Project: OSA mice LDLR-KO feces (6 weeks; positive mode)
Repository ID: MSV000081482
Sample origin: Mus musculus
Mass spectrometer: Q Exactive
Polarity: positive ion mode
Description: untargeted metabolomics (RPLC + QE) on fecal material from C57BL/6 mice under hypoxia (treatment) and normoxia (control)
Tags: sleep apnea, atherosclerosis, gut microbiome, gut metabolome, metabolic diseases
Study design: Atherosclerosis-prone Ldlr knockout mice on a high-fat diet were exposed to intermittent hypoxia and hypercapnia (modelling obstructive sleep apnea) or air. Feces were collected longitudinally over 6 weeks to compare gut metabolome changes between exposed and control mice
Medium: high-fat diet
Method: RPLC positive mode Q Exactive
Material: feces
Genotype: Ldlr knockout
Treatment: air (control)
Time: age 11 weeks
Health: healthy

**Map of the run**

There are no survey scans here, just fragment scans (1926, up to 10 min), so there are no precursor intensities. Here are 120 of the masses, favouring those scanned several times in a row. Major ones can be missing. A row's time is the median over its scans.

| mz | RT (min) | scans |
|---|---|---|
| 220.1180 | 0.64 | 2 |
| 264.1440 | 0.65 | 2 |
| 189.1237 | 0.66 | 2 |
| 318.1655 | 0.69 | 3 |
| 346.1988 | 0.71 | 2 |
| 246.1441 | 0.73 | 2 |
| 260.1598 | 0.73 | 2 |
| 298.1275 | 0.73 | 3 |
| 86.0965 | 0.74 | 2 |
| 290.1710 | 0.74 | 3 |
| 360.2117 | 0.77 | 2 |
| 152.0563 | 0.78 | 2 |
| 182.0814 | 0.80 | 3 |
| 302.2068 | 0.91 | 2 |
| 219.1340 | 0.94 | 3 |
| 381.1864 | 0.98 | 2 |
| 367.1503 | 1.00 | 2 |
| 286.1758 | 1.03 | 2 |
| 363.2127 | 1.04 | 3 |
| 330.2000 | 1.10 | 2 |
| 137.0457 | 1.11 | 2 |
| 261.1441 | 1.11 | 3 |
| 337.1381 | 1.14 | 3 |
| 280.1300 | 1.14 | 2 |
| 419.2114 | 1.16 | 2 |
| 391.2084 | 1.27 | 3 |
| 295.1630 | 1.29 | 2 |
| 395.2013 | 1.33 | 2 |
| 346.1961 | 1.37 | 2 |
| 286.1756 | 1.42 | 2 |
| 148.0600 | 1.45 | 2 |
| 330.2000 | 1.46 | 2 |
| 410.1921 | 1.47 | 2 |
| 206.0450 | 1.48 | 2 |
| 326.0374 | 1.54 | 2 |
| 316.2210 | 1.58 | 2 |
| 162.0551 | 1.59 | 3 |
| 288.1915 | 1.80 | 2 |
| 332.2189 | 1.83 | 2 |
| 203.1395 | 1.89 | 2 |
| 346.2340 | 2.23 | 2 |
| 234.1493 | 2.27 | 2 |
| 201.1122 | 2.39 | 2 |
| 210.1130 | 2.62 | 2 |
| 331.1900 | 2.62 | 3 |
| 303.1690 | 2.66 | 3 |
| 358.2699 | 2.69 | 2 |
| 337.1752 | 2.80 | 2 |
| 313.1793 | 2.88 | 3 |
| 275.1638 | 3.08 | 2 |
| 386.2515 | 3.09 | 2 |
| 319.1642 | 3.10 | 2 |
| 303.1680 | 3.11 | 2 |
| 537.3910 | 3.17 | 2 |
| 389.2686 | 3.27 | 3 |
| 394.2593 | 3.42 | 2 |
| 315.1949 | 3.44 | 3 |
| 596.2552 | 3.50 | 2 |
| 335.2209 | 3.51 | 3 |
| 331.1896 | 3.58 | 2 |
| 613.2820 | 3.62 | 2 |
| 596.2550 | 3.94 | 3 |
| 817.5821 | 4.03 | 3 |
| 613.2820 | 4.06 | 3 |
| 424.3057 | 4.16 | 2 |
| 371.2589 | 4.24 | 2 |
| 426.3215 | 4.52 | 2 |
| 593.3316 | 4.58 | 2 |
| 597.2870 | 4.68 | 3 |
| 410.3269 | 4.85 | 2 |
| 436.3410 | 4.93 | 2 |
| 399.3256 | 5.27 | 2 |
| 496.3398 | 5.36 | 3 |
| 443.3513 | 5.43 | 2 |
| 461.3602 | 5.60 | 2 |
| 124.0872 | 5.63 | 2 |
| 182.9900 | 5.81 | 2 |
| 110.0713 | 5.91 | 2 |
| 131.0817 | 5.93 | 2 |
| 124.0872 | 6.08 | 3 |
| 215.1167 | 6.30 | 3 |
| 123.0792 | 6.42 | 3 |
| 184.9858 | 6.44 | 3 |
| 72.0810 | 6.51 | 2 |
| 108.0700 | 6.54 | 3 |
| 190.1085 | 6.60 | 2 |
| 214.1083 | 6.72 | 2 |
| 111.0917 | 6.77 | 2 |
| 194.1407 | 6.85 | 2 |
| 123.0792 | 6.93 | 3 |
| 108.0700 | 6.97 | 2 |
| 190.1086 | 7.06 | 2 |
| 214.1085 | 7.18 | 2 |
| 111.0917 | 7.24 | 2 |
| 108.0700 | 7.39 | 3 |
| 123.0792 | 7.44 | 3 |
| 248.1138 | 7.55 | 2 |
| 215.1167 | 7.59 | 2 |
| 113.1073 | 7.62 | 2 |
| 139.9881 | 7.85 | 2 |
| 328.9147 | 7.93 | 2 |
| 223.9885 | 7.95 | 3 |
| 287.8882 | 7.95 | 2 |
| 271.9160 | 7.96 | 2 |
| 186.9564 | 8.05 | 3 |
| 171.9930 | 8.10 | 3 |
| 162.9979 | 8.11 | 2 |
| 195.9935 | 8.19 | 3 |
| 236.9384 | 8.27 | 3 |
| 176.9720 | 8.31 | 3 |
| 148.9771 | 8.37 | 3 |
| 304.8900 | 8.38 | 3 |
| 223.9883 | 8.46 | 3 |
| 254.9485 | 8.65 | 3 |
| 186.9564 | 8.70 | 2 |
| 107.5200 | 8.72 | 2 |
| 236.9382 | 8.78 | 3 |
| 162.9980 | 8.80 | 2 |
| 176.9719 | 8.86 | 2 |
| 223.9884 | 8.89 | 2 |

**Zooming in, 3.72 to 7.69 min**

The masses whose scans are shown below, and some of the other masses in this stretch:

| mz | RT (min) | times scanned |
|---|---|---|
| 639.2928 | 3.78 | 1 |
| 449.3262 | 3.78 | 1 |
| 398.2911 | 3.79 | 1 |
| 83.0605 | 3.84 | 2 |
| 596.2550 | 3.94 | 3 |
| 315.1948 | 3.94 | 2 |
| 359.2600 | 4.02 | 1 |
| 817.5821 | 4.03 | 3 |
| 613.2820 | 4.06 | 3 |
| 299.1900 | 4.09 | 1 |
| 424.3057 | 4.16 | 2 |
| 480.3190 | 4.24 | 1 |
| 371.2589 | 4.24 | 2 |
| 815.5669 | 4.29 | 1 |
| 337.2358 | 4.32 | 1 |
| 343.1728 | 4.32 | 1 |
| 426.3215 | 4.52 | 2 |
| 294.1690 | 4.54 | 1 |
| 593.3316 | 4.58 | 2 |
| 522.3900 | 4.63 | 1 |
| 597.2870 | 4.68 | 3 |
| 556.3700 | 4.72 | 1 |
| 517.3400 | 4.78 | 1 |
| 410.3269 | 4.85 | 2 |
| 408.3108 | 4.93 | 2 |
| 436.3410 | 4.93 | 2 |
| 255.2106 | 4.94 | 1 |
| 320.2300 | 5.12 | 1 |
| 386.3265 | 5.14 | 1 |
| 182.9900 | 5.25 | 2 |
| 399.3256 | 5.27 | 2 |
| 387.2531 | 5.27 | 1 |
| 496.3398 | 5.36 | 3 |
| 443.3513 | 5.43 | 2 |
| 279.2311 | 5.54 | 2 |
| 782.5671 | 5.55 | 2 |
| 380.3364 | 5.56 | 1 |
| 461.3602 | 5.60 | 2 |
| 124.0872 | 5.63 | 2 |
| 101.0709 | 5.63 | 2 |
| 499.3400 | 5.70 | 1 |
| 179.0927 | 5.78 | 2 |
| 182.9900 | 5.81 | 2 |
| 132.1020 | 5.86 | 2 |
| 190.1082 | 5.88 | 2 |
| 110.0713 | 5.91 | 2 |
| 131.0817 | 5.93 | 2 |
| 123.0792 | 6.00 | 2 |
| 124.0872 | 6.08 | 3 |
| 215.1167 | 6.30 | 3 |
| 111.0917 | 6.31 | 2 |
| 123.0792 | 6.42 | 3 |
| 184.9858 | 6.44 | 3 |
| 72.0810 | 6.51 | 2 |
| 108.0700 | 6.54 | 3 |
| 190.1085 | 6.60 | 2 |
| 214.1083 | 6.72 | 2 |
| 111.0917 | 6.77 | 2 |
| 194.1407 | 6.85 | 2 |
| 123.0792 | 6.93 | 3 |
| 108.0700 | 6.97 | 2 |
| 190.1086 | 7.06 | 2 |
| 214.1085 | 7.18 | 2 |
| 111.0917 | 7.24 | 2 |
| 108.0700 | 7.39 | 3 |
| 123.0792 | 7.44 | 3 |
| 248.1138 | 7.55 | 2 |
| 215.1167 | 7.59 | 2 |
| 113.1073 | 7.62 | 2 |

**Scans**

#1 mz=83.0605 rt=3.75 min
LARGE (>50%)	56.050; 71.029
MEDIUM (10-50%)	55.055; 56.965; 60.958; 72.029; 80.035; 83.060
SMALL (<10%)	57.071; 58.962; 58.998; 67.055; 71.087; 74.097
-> Composition C4H7N2+; not identified further. This scan alone may not settle the call. Much of the strong signal is not assigned to this ion.

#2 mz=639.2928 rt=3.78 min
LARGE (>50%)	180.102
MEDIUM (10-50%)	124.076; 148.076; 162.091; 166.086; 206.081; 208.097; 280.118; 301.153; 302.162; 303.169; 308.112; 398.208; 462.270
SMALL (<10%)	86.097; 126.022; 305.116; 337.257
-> By mass alone: 86.097 C5H12N+.

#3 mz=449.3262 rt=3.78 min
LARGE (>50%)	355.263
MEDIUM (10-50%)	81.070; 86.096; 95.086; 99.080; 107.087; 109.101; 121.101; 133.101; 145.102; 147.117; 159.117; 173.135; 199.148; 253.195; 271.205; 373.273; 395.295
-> Neutral losses: 3 H2O to 395.295. By mass alone: 159.117 C12H15+, 147.117 C11H15+, 145.102 C11H13+, 133.101 C10H13+, 121.101 C9H13+, 109.101 C8H13+, 107.087 C8H11+, 95.086 C7H11+, 86.096 C5H12N+, 81.070 C6H9+. Possible markers: 86.096 (leucine or isoleucine immonium).

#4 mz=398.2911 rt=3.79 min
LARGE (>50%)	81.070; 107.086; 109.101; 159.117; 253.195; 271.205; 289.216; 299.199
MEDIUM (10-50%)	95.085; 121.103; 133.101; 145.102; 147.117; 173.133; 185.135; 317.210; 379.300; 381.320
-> Ion formula probably C22H40NO5+. Estimated probability 0.59.
Fragment ions:
  81.070: C6H9+
  95.085: C7H11+
  107.086: C8H11+
  109.101: C8H13+
  133.101: C10H13+
  145.102: C11H13+
  147.117: C11H15+
  159.117: C12H15+
  173.133: C13H17+
  253.195: C19H25+
  271.205: C19H27O+
  289.216: C19H29O2+
  299.199: C20H27O2+
  317.210: C20H29O3+

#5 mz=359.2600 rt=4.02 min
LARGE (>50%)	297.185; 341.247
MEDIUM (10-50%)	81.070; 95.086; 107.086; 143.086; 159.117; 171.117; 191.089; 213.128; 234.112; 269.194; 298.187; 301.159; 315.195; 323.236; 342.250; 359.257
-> Ion formula probably C23H35O3+. Estimated probability 0.80.
Fragment ions:
  81.070: C6H9+
  95.086: C7H11+
  107.086: C8H11+
  143.086: C11H11+
  159.117: C12H15+
  171.117: C13H15+
  213.128: C15H17O+
  297.185: C20H25O2+
  315.195: C20H27O3+ loss of C3H8
  323.236: C23H31O+ loss of 2 H2O
  341.247: C23H33O2+ loss of H2O
  359.257: precursor

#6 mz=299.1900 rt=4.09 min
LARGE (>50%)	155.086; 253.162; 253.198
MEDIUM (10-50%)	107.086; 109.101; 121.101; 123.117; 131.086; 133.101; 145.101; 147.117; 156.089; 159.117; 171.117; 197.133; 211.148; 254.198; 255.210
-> By mass alone: 147.117 C11H15+, 133.101 C10H13+, 123.117 C9H15+, 121.101 C9H13+, 109.101 C8H13+, 107.086 C8H11+.

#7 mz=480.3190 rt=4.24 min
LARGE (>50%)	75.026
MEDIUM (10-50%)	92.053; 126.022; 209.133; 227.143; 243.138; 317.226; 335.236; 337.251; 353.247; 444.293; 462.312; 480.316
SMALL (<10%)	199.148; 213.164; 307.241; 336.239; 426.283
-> Not annotated.

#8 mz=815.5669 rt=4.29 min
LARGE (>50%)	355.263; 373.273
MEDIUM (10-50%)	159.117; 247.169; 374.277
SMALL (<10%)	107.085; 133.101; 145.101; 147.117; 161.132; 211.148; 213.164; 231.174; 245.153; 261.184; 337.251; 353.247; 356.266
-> By mass alone: 161.132 C12H17+, 159.117 C12H15+, 147.117 C11H15+, 145.101 C11H13+, 133.101 C10H13+, 107.085 C8H11+.

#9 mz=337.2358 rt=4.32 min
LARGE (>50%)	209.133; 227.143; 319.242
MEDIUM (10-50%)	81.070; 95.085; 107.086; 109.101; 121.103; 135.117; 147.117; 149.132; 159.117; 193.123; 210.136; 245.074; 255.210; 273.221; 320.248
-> C20H33O4+; most likely C20H32O4 as [M+H]+. No structure assigned. This scan alone may not settle the call. Estimated probability 0.76.
Possible structures for C20H32O4 [M+H]+ (probability):
  C=C1CCC2C(C)(C(=O)O)CCCC2(C)C1CCC(=CCO)CO (0.08)
  CC12CCC3(C1)C(O)CC1C(C)(C(=O)O)CCCC1(C)C3C(O)C2 (0.06)
  CC12CCC3C4(C)CCCC(C)(C(=O)O)C4CC(O)C3(CC1O)C2 (0.06)
  other (0.80)
Fragment ions:
  81.070: C6H9+
  95.085: C7H11+
  107.086: C8H11+
  109.101: C8H13+
  135.117: C10H15+
  147.117: C11H15+
  149.132: C11H17+
  159.117: C12H15+
  193.123: C12H17O2+
  255.210: C19H27+
  273.221: C19H29O+ loss of CH2O2 + H2O

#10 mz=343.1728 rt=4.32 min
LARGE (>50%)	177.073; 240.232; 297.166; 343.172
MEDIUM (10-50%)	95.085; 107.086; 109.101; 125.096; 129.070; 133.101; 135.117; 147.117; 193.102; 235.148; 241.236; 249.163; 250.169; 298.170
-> Ion formula probably C21H27O2S+. Estimated probability 0.58.
Fragment ions:
  95.085: C7H11+
  107.086: C8H11+
  109.101: C8H13+
  125.096: C8H13O+
  129.070: C10H9+
  133.101: C10H13+
  135.117: C10H15+
  147.117: C11H15+
  177.073: C11H13S+
  193.102: C15H13+
  235.148: C18H19+
  249.163: C19H21+ loss of C2H6O2S
  297.166: C20H25S+ loss of CH2O2
  343.172: precursor

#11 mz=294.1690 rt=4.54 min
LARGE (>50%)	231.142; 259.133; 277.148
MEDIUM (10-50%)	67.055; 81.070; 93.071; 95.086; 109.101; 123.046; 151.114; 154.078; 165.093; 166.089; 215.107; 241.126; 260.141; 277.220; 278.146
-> Neutral losses: H2O + NH3 to 259.133. By mass alone: 109.101 C8H13+, 95.086 C7H11+, 93.071 C7H9+, 81.070 C6H9+, 67.055 C5H7+.

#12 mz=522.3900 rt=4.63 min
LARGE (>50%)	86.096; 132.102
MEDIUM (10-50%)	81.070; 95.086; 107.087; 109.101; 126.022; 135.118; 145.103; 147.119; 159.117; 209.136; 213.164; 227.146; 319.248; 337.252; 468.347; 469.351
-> By mass alone: 159.117 C12H15+, 109.101 C8H13+, 107.087 C8H11+, 95.086 C7H11+, 86.096 C5H12N+, 81.070 C6H9+.

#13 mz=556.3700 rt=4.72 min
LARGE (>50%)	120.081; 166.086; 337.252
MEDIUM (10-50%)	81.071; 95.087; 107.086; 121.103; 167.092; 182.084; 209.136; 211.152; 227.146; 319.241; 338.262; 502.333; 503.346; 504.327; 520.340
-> Ion formula probably C27H50N5O7+. This spectrum alone may not be enough to confirm it. Estimated probability 0.57.
Fragment ions:
  81.071: C6H9+
  95.087: C7H11+
  107.086: C8H11+
  120.081: C8H10N+
  166.086: C9H12NO2+
  319.241: C24H31+
  337.252: C24H33O+
  503.346: C24H47N4O7+ loss of C3H3N

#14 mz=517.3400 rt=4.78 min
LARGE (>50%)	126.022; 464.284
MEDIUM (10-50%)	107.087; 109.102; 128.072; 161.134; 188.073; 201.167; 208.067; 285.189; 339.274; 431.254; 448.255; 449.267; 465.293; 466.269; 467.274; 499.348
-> By mass alone: 109.102 C8H13+, 107.087 C8H11+.

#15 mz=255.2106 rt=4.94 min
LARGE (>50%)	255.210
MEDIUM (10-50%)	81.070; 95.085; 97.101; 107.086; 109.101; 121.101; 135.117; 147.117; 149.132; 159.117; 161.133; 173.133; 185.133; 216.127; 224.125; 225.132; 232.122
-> Ion formula probably C19H27+. Estimated probability 0.53.
Possible structures for C19H26 [M+H]+ (probability):
  CC12C=CCC1C1=CC=C3CCCCC3(C)C1CC2 (0.21)
  CC12CCCC=C1CCC1C2=CCC2(C)C=CCC12 (0.09)
  CC1=CCC2=C(CCC3C2CCC2(C)C=CCC32)C1 (0.05)
  other (0.65)
Fragment ions:
  81.070: C6H9+
  95.085: C7H11+
  97.101: C7H13+
  107.086: C8H11+
  109.101: C8H13+
  121.101: C9H13+
  135.117: C10H15+
  147.117: C11H15+
  149.132: C11H17+
  159.117: C12H15+ loss of C7H12
  161.133: C12H17+ loss of C7H10
  173.133: C13H17+ loss of C6H10
  185.133: C14H17+ loss of C5H10
  255.210: precursor

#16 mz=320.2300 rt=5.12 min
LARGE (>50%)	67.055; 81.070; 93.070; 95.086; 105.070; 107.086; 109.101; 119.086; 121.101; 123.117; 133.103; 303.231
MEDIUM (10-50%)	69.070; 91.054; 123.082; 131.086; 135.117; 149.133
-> Composition C20H31O3+; not identified further. The selected precursor is its M+1 isotope peak. Estimated probability 0.92.

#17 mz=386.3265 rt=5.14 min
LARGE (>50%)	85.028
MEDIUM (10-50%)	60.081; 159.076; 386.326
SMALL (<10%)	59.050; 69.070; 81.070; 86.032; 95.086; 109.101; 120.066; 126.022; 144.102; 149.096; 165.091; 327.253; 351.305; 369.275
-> [M+H]+ of CAR 15:0, C22H43NO4 (rule-based lipid annotation). The spectrum gives chain length, not branching or attachment site.
Fragment ions:
  59.050: C3H7O+
  60.081: C3H10N+
  81.070: C6H9+
  85.028: C4H5O2+
  95.086: C7H11+
  120.066: C4H10NO3+
  149.096: C10H13O+
  327.253: C19H35O4+ loss of C3H9N
  386.326: precursor

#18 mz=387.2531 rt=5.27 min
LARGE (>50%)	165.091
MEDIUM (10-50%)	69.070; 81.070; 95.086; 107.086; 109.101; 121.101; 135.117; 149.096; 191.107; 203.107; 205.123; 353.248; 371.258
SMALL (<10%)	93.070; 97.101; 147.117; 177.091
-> C24H35O4+; most likely C24H34O4 as [M+H]+. No structure assigned. Estimated probability 0.89. Class: Prenol lipids.
Possible structures for C24H34O4 [M+H]+ (probability):
  9'-Carboxy-alpha-tocotrienol, CC(=CCCC1(C)CCc2c(C)c(O)c(C)c(C)c2O1)CCC=C(C)C(=O)O (0.49)
  CC(=CCCC1(C)CCc2cc(O)cc(C)c2O1)CCC=C(C)CCC(=O)O (0.07)
  other (0.44)
Fragment ions:
  69.070: C5H9+
  81.070: C6H9+
  93.070: C7H9+
  95.086: C7H11+
  97.101: C7H13+
  107.086: C8H11+
  109.101: C8H13+
  121.101: C9H13+
  135.117: C10H15+
  147.117: C11H15+
  149.096: C10H13O+
  165.091: C10H13O2+
  177.091: C11H13O2+
  191.107: C12H15O2+
  203.107: C13H15O2+
  205.123: C13H17O2+

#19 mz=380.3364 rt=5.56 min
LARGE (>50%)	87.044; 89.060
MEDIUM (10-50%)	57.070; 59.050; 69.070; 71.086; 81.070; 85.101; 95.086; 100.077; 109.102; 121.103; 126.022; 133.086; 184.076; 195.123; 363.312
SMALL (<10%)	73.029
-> Neutral losses: NH3 to 363.312. By mass alone: 109.102 C8H13+, 100.077 C5H10NO+, 95.086 C7H11+, 89.060 C4H9O2+, 87.044 C4H7O2+, 85.101 C6H13+, 81.070 C6H9+, 73.029 C3H5O2+, 71.086 C5H11+, 69.070 C5H9+, 59.050 C3H7O+, 57.070 C4H9+. Possible markers: 89.060 (polyethylene glycol unit).

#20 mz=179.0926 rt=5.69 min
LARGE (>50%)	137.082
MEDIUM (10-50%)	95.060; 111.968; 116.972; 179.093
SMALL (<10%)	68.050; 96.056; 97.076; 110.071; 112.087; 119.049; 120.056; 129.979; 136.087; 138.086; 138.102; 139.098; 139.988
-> C8H11N4O+; most likely C8H10N4O as [M+H]+. No structure assigned. Estimated probability 0.84.
Fragment ions:
  68.050: C4H6N+
  95.060: C5H7N2+ loss of C3H4N2O
  96.056: C4H6N3+ loss of C4H5NO
  97.076: C5H9N2+ loss of C3H2N2O
  110.071: C5H8N3+ loss of C3H3NO
  112.087: C5H10N3+ loss of C3HNO
  120.056: C6H6N3+ loss of C2H5NO
  136.087: C7H10N3+ loss of HNCO
  137.082: C6H9N4+ loss of C2H2O
  179.093: precursor

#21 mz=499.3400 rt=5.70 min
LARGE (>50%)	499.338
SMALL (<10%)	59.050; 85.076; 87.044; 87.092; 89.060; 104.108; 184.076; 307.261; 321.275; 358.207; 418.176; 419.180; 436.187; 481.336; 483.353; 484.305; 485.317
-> Composition C29H48NaO5+; not identified further. This ion alone may not settle the call.

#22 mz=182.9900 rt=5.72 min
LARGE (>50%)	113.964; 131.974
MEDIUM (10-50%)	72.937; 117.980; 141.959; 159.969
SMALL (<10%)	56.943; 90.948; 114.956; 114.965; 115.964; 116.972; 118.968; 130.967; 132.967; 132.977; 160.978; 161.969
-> Likely inorganic or metal-containing ion. Estimated probability 0.80.

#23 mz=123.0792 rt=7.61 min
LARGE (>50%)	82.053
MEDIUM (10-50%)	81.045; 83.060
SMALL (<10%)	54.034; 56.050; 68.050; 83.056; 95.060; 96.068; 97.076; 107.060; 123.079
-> By mass alone: 83.060 C4H7N2+, 81.045 C4H5N2+.

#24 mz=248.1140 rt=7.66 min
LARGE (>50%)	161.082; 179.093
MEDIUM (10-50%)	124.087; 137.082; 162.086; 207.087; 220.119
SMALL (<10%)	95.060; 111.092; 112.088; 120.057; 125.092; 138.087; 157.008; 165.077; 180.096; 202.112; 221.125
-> Ion formula probably C11H14N5O2+. Estimated probability 0.61.
Fragment ions:
  95.060: C5H7N2+
  124.087: C6H10N3+
  137.082: C6H9N4+
  161.082: C8H9N4+ loss of C3H5NO2
  165.077: C7H9N4O+ loss of C4H5NO
  179.093: C8H11N4O+ loss of C3H3NO
  207.087: C9H11N4O2+ loss of C2H3N
  220.119: C10H14N5O+ loss of CO

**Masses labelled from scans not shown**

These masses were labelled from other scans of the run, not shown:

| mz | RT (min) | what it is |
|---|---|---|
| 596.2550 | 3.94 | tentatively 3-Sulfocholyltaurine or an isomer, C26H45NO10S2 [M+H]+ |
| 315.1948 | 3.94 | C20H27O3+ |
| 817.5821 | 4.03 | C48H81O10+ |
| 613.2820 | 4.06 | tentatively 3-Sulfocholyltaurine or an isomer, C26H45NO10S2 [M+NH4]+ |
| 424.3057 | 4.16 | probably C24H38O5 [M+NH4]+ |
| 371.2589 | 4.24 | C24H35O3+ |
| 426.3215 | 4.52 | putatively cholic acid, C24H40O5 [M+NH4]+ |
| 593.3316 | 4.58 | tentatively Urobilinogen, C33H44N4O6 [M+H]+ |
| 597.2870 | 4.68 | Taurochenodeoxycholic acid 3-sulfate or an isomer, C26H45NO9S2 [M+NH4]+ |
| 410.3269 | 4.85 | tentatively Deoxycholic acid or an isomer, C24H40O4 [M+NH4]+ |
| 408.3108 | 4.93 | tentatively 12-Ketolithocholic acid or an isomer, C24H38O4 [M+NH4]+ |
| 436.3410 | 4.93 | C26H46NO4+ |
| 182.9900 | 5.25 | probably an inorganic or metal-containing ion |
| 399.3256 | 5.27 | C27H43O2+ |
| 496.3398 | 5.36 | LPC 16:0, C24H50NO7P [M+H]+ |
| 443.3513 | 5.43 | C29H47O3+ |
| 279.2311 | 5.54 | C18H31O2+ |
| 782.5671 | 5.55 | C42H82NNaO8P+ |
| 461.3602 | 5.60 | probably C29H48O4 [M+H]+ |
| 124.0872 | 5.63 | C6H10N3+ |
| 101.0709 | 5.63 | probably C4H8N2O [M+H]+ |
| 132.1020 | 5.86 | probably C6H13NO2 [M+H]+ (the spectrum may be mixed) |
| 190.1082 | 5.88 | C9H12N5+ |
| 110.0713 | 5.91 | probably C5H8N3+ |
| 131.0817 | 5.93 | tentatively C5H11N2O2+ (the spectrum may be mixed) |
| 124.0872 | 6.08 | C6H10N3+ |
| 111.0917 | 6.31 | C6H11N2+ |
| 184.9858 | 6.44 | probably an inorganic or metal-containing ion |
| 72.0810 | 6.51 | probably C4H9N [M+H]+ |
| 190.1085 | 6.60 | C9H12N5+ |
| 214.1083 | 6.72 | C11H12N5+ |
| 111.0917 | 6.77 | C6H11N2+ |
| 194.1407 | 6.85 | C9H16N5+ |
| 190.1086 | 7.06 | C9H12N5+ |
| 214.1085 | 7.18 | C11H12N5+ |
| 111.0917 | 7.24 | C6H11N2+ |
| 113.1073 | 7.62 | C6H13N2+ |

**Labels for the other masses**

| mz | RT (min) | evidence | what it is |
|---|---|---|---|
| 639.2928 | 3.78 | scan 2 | no label |
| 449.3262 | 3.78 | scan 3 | no label |
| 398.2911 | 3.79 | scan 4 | tentatively C22H40NO5+ |
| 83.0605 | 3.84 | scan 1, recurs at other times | probably C4H7N2+ (the spectrum may be mixed) (perhaps background, or a peak's tail) |
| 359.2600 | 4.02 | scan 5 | tentatively C23H35O3+ |
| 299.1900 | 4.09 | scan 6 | no label |
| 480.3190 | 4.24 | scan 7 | no label |
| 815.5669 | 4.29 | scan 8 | no label |
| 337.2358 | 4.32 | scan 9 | probably C20H32O4 [M+H]+ |
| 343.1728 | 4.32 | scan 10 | tentatively C21H27O2S+ |
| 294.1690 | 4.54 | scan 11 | no label |
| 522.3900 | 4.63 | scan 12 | no label |
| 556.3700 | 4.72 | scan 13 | tentatively C27H50N5O7+ |
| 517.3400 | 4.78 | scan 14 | no label |
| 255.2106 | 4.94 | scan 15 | tentatively C19H27+ |
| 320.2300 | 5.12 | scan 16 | perhaps an isotope peak of C20H31O3+ |
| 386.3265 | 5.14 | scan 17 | CAR 15:0, C22H43NO4 [M+H]+ |
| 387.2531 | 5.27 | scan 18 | probably C24H34O4 [M+H]+ |
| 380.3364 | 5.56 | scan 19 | no label |
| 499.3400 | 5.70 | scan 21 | probably C29H48NaO5+ |
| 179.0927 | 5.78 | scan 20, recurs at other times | probably C8H10N4O [M+H]+ (perhaps background, or a peak's tail) |
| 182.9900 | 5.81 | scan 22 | probably an inorganic or metal-containing ion |
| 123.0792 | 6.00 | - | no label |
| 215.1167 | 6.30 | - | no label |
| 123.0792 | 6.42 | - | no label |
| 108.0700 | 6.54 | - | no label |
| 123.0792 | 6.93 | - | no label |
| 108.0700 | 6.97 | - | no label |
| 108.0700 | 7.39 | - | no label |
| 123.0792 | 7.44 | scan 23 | no label |
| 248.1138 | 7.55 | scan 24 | tentatively C11H14N5O2+ |
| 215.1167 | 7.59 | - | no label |